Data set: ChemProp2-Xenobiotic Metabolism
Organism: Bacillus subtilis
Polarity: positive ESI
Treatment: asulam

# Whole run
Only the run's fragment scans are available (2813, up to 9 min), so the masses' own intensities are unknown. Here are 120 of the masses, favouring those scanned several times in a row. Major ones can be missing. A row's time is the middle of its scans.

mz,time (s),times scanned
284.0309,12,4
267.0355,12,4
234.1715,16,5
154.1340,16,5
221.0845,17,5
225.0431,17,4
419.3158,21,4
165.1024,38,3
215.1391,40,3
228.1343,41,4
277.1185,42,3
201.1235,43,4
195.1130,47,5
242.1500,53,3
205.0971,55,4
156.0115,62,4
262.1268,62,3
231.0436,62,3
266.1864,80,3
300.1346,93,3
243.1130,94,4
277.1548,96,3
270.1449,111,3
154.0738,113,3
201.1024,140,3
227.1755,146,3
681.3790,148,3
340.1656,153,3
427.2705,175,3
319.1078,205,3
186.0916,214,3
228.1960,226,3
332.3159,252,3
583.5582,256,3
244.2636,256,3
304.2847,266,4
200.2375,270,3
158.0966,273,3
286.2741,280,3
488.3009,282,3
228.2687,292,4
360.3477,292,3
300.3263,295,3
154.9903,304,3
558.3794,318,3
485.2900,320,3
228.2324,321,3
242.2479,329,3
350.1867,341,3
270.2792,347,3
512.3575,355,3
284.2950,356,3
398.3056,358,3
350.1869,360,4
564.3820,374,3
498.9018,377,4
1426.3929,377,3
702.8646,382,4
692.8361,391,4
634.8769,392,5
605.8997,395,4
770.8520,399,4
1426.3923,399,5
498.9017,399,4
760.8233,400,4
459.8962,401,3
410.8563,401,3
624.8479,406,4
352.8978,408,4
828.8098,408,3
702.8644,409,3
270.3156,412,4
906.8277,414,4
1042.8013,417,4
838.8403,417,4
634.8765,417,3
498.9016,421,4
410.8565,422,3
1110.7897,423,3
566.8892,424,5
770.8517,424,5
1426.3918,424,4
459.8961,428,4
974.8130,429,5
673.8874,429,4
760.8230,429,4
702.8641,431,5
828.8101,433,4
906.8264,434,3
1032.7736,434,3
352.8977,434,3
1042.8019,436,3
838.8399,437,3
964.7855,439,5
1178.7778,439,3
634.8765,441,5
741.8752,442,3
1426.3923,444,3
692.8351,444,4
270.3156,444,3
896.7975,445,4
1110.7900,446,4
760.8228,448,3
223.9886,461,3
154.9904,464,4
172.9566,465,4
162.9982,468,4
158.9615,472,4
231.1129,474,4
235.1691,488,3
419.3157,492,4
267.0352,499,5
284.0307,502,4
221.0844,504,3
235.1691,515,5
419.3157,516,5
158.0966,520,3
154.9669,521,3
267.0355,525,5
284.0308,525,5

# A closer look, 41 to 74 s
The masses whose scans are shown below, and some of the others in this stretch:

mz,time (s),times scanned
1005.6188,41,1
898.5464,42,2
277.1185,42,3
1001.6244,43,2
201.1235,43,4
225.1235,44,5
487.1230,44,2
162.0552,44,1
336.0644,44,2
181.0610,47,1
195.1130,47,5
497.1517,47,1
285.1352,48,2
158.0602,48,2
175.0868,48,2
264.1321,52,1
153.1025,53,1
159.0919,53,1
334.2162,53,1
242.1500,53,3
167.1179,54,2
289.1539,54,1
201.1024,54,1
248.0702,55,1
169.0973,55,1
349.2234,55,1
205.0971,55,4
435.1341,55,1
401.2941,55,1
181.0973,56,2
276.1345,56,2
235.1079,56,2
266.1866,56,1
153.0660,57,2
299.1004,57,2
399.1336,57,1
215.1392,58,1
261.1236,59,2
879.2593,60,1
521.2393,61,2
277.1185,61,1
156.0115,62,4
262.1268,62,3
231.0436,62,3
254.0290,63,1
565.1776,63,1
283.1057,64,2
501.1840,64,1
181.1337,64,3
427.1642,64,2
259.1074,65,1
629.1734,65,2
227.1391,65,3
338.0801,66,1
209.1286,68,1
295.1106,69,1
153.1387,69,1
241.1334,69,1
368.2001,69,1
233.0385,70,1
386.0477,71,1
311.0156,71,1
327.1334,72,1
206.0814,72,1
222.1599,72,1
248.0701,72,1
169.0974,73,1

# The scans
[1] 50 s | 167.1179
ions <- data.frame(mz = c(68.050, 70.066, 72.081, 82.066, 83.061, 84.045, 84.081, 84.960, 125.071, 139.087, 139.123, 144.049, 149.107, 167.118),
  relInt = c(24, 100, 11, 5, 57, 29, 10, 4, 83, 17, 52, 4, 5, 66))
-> Ion formula C9H15N2O+; adduct and structure open. May be an in-source fragment.
Assigned peaks: 68.050 = C4H6N+ (loss of C5H9NO) | 70.066 = C4H8N+ (loss of C5H7NO) | 72.081 = C4H10N+ (loss of C5H5NO) | 82.066 = C5H8N+ (loss of C4H7NO) | 83.061 = C4H7N2+ (loss of C5H8O) | 84.045 = C4H6NO+ (loss of C5H9N) | 84.081 = C5H10N+ (loss of C4H5NO) | 125.071 = C6H9N2O+ (loss of C3H6) | 139.087 = C7H11N2O+ (loss of C2H4) | 139.123 = C8H15N2+ (loss of CO) | 149.107 = C9H13N2+ (loss of H2O) | 167.118 = C9H15N2O+ precursor

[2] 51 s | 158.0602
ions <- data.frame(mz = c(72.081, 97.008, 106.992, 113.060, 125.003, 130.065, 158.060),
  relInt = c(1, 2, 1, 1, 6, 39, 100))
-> Ion formula C10H8NO+; adduct and structure open. Likely class: Indoles and derivatives.
Assigned peaks: 130.065 = C9H8N+ (loss of CO) | 158.060 = C10H8NO+ precursor

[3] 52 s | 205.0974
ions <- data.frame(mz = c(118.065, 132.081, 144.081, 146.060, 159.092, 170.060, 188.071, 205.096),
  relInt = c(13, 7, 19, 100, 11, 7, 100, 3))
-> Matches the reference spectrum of Tryptophan. Formula C11H12N2O2, ion [M+H]+, structure NC(Cc1c[nH]c2ccccc12)C(=O)O. Could also be O=C(O)CNCc1c[nH]c2ccccc12.
Assigned peaks: 118.065 = C8H8N+ (loss of C3H5NO2) | 132.081 = C9H10N+ (loss of C2H3NO2) | 144.081 = C10H10N+ (loss of CH3NO2) | 146.060 = C9H8NO+ (loss of C2H5NO) | 159.092 = C10H11N2+ (loss of CH2O2) | 170.060 = C11H8NO+ (loss of H2O + NH3) | 188.071 = C11H10NO2+ (loss of NH3) | 205.096 = C11H13N2O2+ precursor

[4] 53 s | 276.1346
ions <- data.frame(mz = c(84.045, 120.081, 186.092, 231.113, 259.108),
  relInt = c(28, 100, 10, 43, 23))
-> Ion formula C14H18N3O3+; adduct and structure open. Likely class: Carboxylic acids and derivatives.
Assigned peaks: 84.045 = C4H6NO+ | 120.081 = C8H10N+ | 186.092 = C12H12NO+ (loss of C2H6N2O2) | 231.113 = C13H15N2O2+ (loss of CH3NO) | 259.108 = C14H15N2O3+ (loss of NH3)

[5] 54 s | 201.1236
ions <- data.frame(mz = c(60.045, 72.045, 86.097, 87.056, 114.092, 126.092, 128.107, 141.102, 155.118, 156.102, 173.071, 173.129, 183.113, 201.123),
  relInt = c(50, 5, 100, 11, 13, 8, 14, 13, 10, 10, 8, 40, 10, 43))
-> Likely formula C9H16N2O3 ([M+H]+, ion C9H17N2O3+).
Assigned peaks: 60.045 = C2H6NO+ | 72.045 = C3H6NO+ | 86.097 = C5H12N+ | 87.056 = C3H7N2O+ | 114.092 = C6H12NO+ (loss of C3H5NO2) | 126.092 = C7H12NO+ (loss of C2H5NO2) | 128.107 = C7H14NO+ (loss of C2H3NO2) | 141.102 = C7H13N2O+ (loss of C2H4O2) | 155.118 = C8H15N2O+ (loss of CH2O2) | 156.102 = C8H14NO2+ (loss of CH3NO) | 173.129 = C8H17N2O2+ (loss of CO) | 183.113 = C9H15N2O2+ (loss of H2O) | 201.123 = C9H17N2O3+ precursor

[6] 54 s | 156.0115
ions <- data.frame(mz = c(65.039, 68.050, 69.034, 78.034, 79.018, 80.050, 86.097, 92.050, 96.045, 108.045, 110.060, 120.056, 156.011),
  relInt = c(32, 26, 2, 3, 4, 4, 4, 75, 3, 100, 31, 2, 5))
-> Ion formula C6H6NO2S+; adduct and structure open. Likely class: Benzene and substituted derivatives. May be an in-source fragment.
Assigned peaks: 65.039 = C5H5+ (loss of CHNO2S) | 68.050 = C4H6N+ (loss of C2O2S) | 79.018 = C5H3O+ (loss of CH3NOS) | 92.050 = C6H6N+ (loss of O2S) | 108.045 = C6H6NO+ (loss of OS) | 156.011 = C6H6NO2S+ precursor

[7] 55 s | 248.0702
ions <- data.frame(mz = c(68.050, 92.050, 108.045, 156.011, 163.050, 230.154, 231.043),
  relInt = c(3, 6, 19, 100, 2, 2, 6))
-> Best structure, with high confidence: Asulam, COC(=O)NS(=O)(=O)c1ccc(N)cc1 (C8H10N2O4S, [M+NH4]+). Likely class: Benzene and substituted derivatives.
Assigned peaks: 92.050 = C6H6N+ from *c1ccc(N)cc1 | 108.045 = C6H6NO+ | 156.011 = C6H6NO2S+ from *S(=O)(=O)c1ccc(N)cc1
Possible structures for C8H10N2O4S [M+NH4]+ (probability): Asulam, COC(=O)NS(=O)(=O)c1ccc(N)cc1 0.97 | not listed 0.03

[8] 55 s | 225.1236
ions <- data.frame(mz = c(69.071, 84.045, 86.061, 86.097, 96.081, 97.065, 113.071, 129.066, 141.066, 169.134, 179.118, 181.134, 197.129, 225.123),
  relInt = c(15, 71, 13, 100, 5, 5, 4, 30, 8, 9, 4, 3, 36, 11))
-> Ion formula C11H17N2O3+; adduct and structure open. Likely class: Carboxylic acids and derivatives.
Assigned peaks: 69.071 = C5H9+ | 84.045 = C4H6NO+ | 86.061 = C4H8NO+ | 86.097 = C5H12N+ | 96.081 = C6H10N+ | 97.065 = C6H9O+ | 129.066 = C5H9N2O2+ (loss of C6H8O) | 141.066 = C6H9N2O2+ (loss of C5H8O) | 169.134 = C9H17N2O+ (loss of C2O2) | 197.129 = C10H17N2O2+ (loss of CO) | 225.123 = C11H17N2O3+ precursor

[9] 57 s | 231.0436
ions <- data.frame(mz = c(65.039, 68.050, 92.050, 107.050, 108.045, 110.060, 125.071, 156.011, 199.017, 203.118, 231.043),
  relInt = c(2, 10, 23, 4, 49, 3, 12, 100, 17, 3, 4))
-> Putatively Asulam (C8H10N2O4S, [M+H]+): COC(=O)NS(=O)(=O)c1ccc(N)cc1.
Assigned peaks: 65.039 = C5H5+ | 68.050 = C4H6N+ | 92.050 = C6H6N+ from *c1ccc(N)cc1 | 108.045 = C6H6NO+ | 110.060 = C6H8NO+ | 156.011 = C6H6NO2S+ from *S(=O)(=O)c1ccc(N)cc1 | 231.043 = C8H11N2O4S+ precursor

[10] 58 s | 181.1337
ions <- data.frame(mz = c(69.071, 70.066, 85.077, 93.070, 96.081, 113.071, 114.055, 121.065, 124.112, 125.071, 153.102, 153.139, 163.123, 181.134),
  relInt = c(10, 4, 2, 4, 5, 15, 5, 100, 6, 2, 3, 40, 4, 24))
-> Ion formula C10H17N2O+; adduct and structure open.
Assigned peaks: 69.071 = C5H9+ | 93.070 = C7H9+ (loss of C3H8N2O) | 96.081 = C6H10N+ (loss of C4H7NO) | 113.071 = C5H9N2O+ (loss of C5H8) | 121.065 = C8H9O+ (loss of C2H8N2) | 124.112 = C8H14N+ (loss of C2H3NO) | 153.139 = C9H17N2+ (loss of CO) | 181.134 = C10H17N2O+ precursor

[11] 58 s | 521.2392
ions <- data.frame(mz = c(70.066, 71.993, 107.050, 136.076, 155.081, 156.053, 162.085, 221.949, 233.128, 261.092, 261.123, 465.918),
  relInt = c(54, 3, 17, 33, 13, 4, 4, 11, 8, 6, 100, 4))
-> Ion formula C28H33N4O6+; adduct and structure open. Likely class: Carboxylic acids and derivatives.
Assigned peaks: 70.066 = C4H8N+ | 107.050 = C7H7O+ | 136.076 = C8H10NO+ | 155.081 = C7H11N2O2+ | 233.128 = C13H17N2O2+ | 261.092 = C18H13O2+ | 261.123 = C14H17N2O3+

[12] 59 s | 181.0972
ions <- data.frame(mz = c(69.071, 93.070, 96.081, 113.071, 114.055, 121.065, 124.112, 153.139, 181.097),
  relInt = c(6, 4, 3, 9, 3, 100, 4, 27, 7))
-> Ion formula C9H13N2O2+; adduct and structure open.
Assigned peaks: 69.071 = C5H9+ | 93.070 = C7H9+ (loss of C2H4N2O2) | 113.071 = C5H9N2O+ (loss of C4H4O) | 121.065 = C8H9O+ (loss of CH4N2O) | 181.097 = C9H13N2O2+ precursor

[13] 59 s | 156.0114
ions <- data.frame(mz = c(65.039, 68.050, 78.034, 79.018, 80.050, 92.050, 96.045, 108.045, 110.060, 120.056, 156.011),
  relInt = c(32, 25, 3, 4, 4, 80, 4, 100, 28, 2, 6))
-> Ion formula C6H6NO2S+; adduct and structure open. Likely class: Benzene and substituted derivatives. May be an in-source fragment.
Assigned peaks: 65.039 = C5H5+ (loss of CHNO2S) | 68.050 = C4H6N+ (loss of C2O2S) | 79.018 = C5H3O+ (loss of CH3NOS) | 80.050 = C5H6N+ (loss of CO2S) | 92.050 = C6H6N+ (loss of O2S) | 108.045 = C6H6NO+ (loss of OS) | 156.011 = C6H6NO2S+ precursor

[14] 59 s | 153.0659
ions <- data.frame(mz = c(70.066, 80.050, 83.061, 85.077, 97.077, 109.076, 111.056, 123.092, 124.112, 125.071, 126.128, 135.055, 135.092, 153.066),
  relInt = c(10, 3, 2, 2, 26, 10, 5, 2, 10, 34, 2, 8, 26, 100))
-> Ion formula C7H9N2O2+; adduct and structure open.
Assigned peaks: 70.066 = C4H8N+ (loss of C3HNO2) | 80.050 = C5H6N+ (loss of C2H3NO2) | 83.061 = C4H7N2+ (loss of C3H2O2) | 97.077 = C5H9N2+ (loss of C2O2) | 109.076 = C6H9N2+ (loss of CO2) | 111.056 = C5H7N2O+ (loss of C2H2O) | 125.071 = C6H9N2O+ (loss of CO) | 135.055 = C7H7N2O+ (loss of H2O) | 153.066 = C7H9N2O2+ precursor

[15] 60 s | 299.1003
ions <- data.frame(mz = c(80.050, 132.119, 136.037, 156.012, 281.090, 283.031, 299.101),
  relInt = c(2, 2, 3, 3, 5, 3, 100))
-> Ion formula C14H16N2NaO4+; adduct and structure open. Another ion of the same compound would help confirm this.
Assigned peaks: 80.050 = C5H6N+ | 136.037 = C5H7NNaO2+ | 281.090 = C14H14N2NaO3+ (loss of H2O) | 299.101 = C14H16N2NaO4+ precursor

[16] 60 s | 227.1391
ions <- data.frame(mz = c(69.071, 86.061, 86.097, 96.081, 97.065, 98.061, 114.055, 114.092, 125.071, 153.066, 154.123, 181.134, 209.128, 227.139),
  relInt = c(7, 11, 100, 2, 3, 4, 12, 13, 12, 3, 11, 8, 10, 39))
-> Likely formula C11H18N2O3 ([M+H]+, ion C11H19N2O3+).
Assigned peaks: 69.071 = C5H9+ | 86.061 = C4H8NO+ | 86.097 = C5H12N+ | 98.061 = C5H8NO+ | 114.055 = C5H8NO2+ | 114.092 = C6H12NO+ | 125.071 = C6H9N2O+ | 154.123 = C9H16NO+ (loss of C2H3NO2) | 181.134 = C10H17N2O+ (loss of CH2O2) | 209.128 = C11H17N2O2+ (loss of H2O) | 227.139 = C11H19N2O3+ precursor
Possible structures for C11H18N2O3 [M+H]+ (probability): cyclo(L-Leu-L-4-Hyp), CC(C)CC1NC(=O)C2CC(O)CN2C1=O 0.15 | CC(C)CC1NC(=O)C2C(O)CCN2C1=O 0.11 | CCC(C)C1NC(=O)C2CC(O)CN2C1=O 0.06 | CCC(C)C1NC(=O)C2C(O)CCN2C1=O 0.04 | CC(C)CC1N=C(O)C2CCC(O)N2C1=O 0.03 | not listed 0.61

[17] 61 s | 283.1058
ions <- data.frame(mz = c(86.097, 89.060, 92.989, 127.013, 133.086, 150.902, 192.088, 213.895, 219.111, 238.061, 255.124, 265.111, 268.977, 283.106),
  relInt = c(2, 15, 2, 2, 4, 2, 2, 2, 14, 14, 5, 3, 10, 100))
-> [M+Na]+ of C14H16N2O3: cyclo(tyrosyl-prolyl), O=C1NC(Cc2ccc(O)cc2)C(=O)N2CCCC12, or an isomer much like it. Another ion of the same compound would help confirm this.
Assigned peaks: 86.097 = C5H12N+ | 127.013 = C4H3N2O3+ | 238.061 = C13H11NaO3+• | 283.106 = C14H16N2NaO3+ precursor

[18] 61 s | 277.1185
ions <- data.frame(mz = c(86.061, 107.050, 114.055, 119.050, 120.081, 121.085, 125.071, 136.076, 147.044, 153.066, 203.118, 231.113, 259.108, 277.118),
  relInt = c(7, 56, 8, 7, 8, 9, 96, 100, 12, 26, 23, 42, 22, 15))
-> Likely formula C14H16N2O4 ([M+H]+, ion C14H17N2O4+). Likely class: Carboxylic acids and derivatives.
Assigned peaks: 86.061 = C4H8NO+ | 107.050 = C7H7O+ | 114.055 = C5H8NO2+ | 119.050 = C8H7O+ | 120.081 = C8H10N+ | 125.071 = C6H9N2O+ | 136.076 = C8H10NO+ | 147.044 = C9H7O2+ | 153.066 = C7H9N2O2+ | 203.118 = C12H15N2O+ (loss of C2H2O3) | 231.113 = C13H15N2O2+ (loss of CH2O2) | 259.108 = C14H15N2O3+ (loss of H2O) | 277.118 = C14H17N2O4+ precursor

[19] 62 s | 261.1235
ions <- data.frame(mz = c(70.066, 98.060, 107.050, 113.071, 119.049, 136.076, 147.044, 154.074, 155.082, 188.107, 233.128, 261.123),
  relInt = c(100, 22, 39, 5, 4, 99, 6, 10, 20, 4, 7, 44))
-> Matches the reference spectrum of cyclo(tyrosyl-prolyl). Formula C14H16N2O3, ion [M+H]+, structure O=C1C(Cc2ccc(O)cc2)N=C(O)C2CCCN12.
Assigned peaks: 70.066 = C4H8N+ pyrrolinium (proline/pyrrolidine immonium) | 98.060 = C5H8NO+ | 107.050 = C7H7O+ hydroxybenzyl | 113.071 = C5H9N2O+ | 119.049 = C8H7O+ | 136.076 = C8H10NO+ tyrosine immonium | 147.044 = C9H7O2+ | 154.074 = C7H10N2O2+• | 155.082 = C7H11N2O2+ from *C1N=C(O)C2CCCN2C1=O | 188.107 = C12H14NO+ (loss of C2H3NO2) | 233.128 = C13H17N2O2+ (loss of CO) | 261.123 = C14H17N2O3+ precursor

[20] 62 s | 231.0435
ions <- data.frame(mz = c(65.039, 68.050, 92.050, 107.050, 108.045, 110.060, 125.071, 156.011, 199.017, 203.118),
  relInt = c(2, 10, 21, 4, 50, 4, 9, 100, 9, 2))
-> C8H10N2O4S, seen as [M+H]+. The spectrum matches Asulam, c1(N)ccc(S(=O)(=O)NC(=O)OC)cc1 (MSI level 2).
Assigned peaks: 65.039 = C5H5+ | 68.050 = C4H6N+ | 92.050 = C6H6N+ from *c1ccc(N)cc1 | 108.045 = C6H6NO+ | 110.060 = C6H8NO+ | 156.011 = C6H6NO2S+ from *S(=O)(=O)c1ccc(N)cc1

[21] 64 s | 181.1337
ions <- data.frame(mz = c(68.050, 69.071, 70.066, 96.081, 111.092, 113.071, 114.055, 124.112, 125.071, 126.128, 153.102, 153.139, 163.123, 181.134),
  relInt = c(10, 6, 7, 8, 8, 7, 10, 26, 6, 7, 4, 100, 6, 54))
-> Ion formula C10H17N2O+; adduct and structure open.
Assigned peaks: 68.050 = C4H6N+ | 69.071 = C5H9+ | 70.066 = C4H8N+ | 96.081 = C6H10N+ (loss of C4H7NO) | 111.092 = C6H11N2+ (loss of C4H6O) | 113.071 = C5H9N2O+ (loss of C5H8) | 124.112 = C8H14N+ (loss of C2H3NO) | 125.071 = C6H9N2O+ (loss of C4H8) | 126.128 = C8H16N+ (loss of C2HNO) | 153.139 = C9H17N2+ (loss of CO) | 163.123 = C10H15N2+ (loss of H2O) | 181.134 = C10H17N2O+ precursor

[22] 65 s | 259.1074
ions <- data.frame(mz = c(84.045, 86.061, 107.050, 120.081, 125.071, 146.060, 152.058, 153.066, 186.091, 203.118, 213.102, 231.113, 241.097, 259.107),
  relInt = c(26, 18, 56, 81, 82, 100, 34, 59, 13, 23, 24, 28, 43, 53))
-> Ion formula C14H15N2O3+; adduct and structure open. Likely class: Carboxylic acids and derivatives.
Assigned peaks: 84.045 = C4H6NO+ | 86.061 = C4H8NO+ | 107.050 = C7H7O+ | 120.081 = C8H10N+ | 125.071 = C6H9N2O+ | 146.060 = C9H8NO+ | 152.058 = C7H8N2O2+• | 153.066 = C7H9N2O2+ | 186.091 = C12H12NO+ (loss of C2H3NO2) | 203.118 = C12H15N2O+ (loss of C2O2) | 213.102 = C13H13N2O+ (loss of CH2O2) | 231.113 = C13H15N2O2+ (loss of CO) | 241.097 = C14H13N2O2+ (loss of H2O) | 259.107 = C14H15N2O3+ precursor

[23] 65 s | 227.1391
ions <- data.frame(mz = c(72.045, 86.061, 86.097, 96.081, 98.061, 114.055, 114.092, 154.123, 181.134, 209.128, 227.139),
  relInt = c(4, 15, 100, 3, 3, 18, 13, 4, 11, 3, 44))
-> Likely formula C11H18N2O3 ([M+H]+, ion C11H19N2O3+). Likely class: Carboxylic acids and derivatives.
Assigned peaks: 86.061 = C4H8NO+ | 86.097 = C5H12N+ | 114.055 = C5H8NO2+ | 114.092 = C6H12NO+ | 154.123 = C9H16NO+ (loss of C2H3NO2) | 181.134 = C10H17N2O+ (loss of CH2O2) | 227.139 = C11H19N2O3+ precursor
Possible structures for C11H18N2O3 [M+H]+ (probability): cyclo(L-Leu-L-4-Hyp), CC(C)CC1NC(=O)C2CC(O)CN2C1=O 0.15 | CC(C)CC1NC(=O)C2C(O)CCN2C1=O 0.11 | CCC(C)C1NC(=O)C2CC(O)CN2C1=O 0.06 | CCC(C)C1NC(=O)C2C(O)CCN2C1=O 0.04 | CC(C)CC1N=C(O)C2CCC(O)N2C1=O 0.03 | not listed 0.61

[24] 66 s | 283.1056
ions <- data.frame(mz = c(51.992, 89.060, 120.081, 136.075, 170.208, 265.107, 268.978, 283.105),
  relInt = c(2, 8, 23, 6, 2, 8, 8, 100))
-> [M+Na]+ of C14H16N2O3: cyclo(tyrosyl-prolyl), O=C1NC(Cc2ccc(O)cc2)C(=O)N2CCCC12, or an isomer much like it. Likely class: Carboxylic acids and derivatives. Another ion of the same compound would help confirm this.
Assigned peaks: 120.081 = C8H10N+ | 136.075 = C8H10NO+ | 283.105 = C14H16N2NaO3+ precursor

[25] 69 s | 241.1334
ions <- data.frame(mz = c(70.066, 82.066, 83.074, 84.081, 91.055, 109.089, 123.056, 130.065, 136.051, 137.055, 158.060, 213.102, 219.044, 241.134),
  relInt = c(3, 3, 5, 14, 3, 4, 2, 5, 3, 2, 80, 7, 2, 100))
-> Likely formula C15H16N2O ([M+H]+, ion C15H17N2O+).
Assigned peaks: 84.081 = C5H10N+ | 130.065 = C9H8N+ | 158.060 = C10H8NO+ (loss of C5H9N) | 213.102 = C13H13N2O+ (loss of C2H4) | 241.134 = C15H17N2O+ precursor

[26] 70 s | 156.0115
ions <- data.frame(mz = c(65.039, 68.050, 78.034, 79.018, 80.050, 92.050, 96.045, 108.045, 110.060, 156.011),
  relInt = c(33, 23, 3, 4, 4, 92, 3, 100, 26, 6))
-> Ion formula C6H6NO2S+; adduct and structure open. Likely class: Benzene and substituted derivatives. May be an in-source fragment.
Assigned peaks: 65.039 = C5H5+ (loss of CHNO2S) | 68.050 = C4H6N+ (loss of C2O2S) | 80.050 = C5H6N+ (loss of CO2S) | 92.050 = C6H6N+ (loss of O2S) | 108.045 = C6H6NO+ (loss of OS) | 156.011 = C6H6NO2S+ precursor

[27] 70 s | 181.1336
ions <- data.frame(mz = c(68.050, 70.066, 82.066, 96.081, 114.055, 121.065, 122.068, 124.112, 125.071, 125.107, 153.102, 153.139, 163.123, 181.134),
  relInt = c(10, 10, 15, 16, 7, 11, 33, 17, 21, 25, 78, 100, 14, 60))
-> Ion formula C10H17N2O+; adduct and structure open. Likely class: Carboxylic acids and derivatives.
Assigned peaks: 68.050 = C4H6N+ | 70.066 = C4H8N+ | 82.066 = C5H8N+ (loss of C5H9NO) | 96.081 = C6H10N+ (loss of C4H7NO) | 121.065 = C8H9O+ (loss of C2H8N2) | 124.112 = C8H14N+ (loss of C2H3NO) | 125.071 = C6H9N2O+ (loss of C4H8) | 125.107 = C7H13N2+ (loss of C3H4O) | 153.102 = C8H13N2O+ (loss of C2H4) | 153.139 = C9H17N2+ (loss of CO) | 163.123 = C10H15N2+ (loss of H2O) | 181.134 = C10H17N2O+ precursor

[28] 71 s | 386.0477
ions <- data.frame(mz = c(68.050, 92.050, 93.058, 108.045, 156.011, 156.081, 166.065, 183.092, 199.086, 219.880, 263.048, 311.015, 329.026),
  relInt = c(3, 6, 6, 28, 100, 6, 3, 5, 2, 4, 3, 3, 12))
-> Likely formula C14H15N3O6S2 ([M+H]+, ion C14H16N3O6S2+). Likely class: Benzene and substituted derivatives.
Assigned peaks: 92.050 = C6H6N+ | 108.045 = C6H6NO+ | 156.011 = C6H6NO2S+ | 156.081 = C11H10N+ | 183.092 = C12H11N2+ | 329.026 = C12H13N2O5S2+ (loss of C2H3NO)
Possible structures for C14H15N3O6S2 [M+H]+ (probability): Nc1ccc(S(=O)(=O)Nc2ccc(S(=O)(=O)NCC(=O)O)cc2)cc1 0.24 | COC(=O)NS(=O)(=O)c1ccc(NS(=O)(=O)c2ccc(N)cc2)cc1 (in silico) 0.03 | not listed 0.73

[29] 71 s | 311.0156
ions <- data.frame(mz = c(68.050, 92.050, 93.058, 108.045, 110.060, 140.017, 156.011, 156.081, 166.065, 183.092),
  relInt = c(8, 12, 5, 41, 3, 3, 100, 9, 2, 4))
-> Ion formula C12H11N2O4S2+; adduct and structure open. Likely class: Benzene and substituted derivatives.
Assigned peaks: 68.050 = C4H6N+ | 92.050 = C6H6N+ | 108.045 = C6H6NO+ | 156.011 = C6H6NO2S+ | 156.081 = C11H10N+

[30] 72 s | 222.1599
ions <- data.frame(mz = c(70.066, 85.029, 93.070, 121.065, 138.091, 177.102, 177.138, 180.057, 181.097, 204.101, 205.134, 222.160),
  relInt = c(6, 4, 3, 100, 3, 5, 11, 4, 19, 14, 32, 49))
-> Tentative composition C12H20N3O+.
Assigned peaks: 70.066 = C4H8N+ | 121.065 = C8H9O+ | 177.102 = C10H13N2O+ (loss of C2H7N) | 177.138 = C11H17N2+ (loss of CH3NO) | 205.134 = C12H17N2O+ (loss of NH3) | 222.160 = C12H20N3O+ precursor

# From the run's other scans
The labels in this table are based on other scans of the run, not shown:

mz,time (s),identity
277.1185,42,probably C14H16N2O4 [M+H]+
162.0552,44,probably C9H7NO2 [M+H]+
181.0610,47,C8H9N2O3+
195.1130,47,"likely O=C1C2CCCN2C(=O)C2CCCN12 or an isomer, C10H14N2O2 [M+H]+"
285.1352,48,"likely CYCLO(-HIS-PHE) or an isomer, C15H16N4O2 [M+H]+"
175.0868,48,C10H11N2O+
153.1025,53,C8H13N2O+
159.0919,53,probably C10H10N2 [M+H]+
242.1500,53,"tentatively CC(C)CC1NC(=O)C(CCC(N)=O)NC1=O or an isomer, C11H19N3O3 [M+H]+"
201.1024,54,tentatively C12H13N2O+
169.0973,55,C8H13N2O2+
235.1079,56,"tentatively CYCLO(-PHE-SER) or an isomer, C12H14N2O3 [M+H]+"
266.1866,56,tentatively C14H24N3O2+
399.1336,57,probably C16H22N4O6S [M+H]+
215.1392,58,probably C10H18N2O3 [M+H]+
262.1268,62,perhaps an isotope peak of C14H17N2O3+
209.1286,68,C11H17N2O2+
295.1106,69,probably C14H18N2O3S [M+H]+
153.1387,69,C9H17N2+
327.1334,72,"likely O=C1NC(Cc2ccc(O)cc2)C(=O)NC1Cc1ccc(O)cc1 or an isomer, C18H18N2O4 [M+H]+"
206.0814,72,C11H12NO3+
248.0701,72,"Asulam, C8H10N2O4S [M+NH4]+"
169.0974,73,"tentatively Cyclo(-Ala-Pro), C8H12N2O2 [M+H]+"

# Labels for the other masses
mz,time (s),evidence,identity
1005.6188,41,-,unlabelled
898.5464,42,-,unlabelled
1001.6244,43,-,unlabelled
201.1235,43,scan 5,probably C9H16N2O3 [M+H]+
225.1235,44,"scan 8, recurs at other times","C11H17N2O3+ (perhaps background, or a peak's tail)"
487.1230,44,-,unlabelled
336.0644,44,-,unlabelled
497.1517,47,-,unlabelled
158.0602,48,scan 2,C10H8NO+
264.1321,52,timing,probably [M+Na]+ of the molecule that gives 242.1500 (tentatively CC(C)CC1NC(=O)C(CCC(N)=O)NC1=O or an isomer)
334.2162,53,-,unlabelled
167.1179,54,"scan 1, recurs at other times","C9H15N2O+ (perhaps background, or a peak's tail)"
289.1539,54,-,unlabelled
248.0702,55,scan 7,"Asulam, C8H10N2O4S [M+NH4]+"
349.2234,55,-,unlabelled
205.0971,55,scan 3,"putatively Tryptophan or an isomer, C11H12N2O2 [M+H]+"
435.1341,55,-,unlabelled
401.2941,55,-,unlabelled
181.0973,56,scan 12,C9H13N2O2+
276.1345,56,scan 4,C14H18N3O3+
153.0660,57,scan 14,C7H9N2O2+
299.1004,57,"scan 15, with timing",probably [M+Na]+ of the molecule that gives 277.1185 (C14H16N2O4)
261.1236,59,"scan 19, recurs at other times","putatively cyclo(tyrosyl-prolyl), C14H16N2O3 [M+H]+ (perhaps background, or a peak's tail)"
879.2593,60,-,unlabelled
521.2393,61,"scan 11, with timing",probably [2M+H]+ of the molecule that gives 283.1057 (likely cyclo(tyrosyl-prolyl) or an isomer)
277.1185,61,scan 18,probably C14H16N2O4 [M+H]+
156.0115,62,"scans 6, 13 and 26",C6H6NO2S+
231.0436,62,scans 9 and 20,"putatively Asulam, C8H10N2O4S [M+H]+"
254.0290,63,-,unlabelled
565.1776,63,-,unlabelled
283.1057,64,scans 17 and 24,"likely cyclo(tyrosyl-prolyl) or an isomer, C14H16N2O3 [M+Na]+"
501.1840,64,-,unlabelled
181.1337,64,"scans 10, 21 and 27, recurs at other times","C10H17N2O+ (perhaps background, or a peak's tail)"
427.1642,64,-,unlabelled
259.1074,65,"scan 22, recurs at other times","C14H15N2O3+ (perhaps background, or a peak's tail)"
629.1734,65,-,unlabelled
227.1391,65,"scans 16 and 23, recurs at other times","probably C11H18N2O3 [M+H]+ (perhaps background, or a peak's tail)"
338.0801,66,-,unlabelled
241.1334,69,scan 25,probably C15H16N2O [M+H]+
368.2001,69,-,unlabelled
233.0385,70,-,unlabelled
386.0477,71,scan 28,probably C14H15N3O6S2 [M+H]+
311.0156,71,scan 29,C12H11N2O4S2+
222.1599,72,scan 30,tentatively C12H20N3O+

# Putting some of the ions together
- At 53 s, 2 masses probably come from one molecule, tentatively CC(C)CC1NC(=O)C(CCC(N)=O)NC1=O or an isomer (C11H19N3O3): 242.1500 [M+H]+ and 264.1321 [M+Na]+.
- At 61 s, 2 masses probably come from one molecule, C14H16N2O4: 277.1185 [M+H]+ and 299.1004 [M+Na]+.
- At 64 s, 2 masses probably come from one molecule, likely cyclo(tyrosyl-prolyl) or an isomer (C14H16N2O3): 283.1057 [M+Na]+ and 521.2393 [2M+H]+.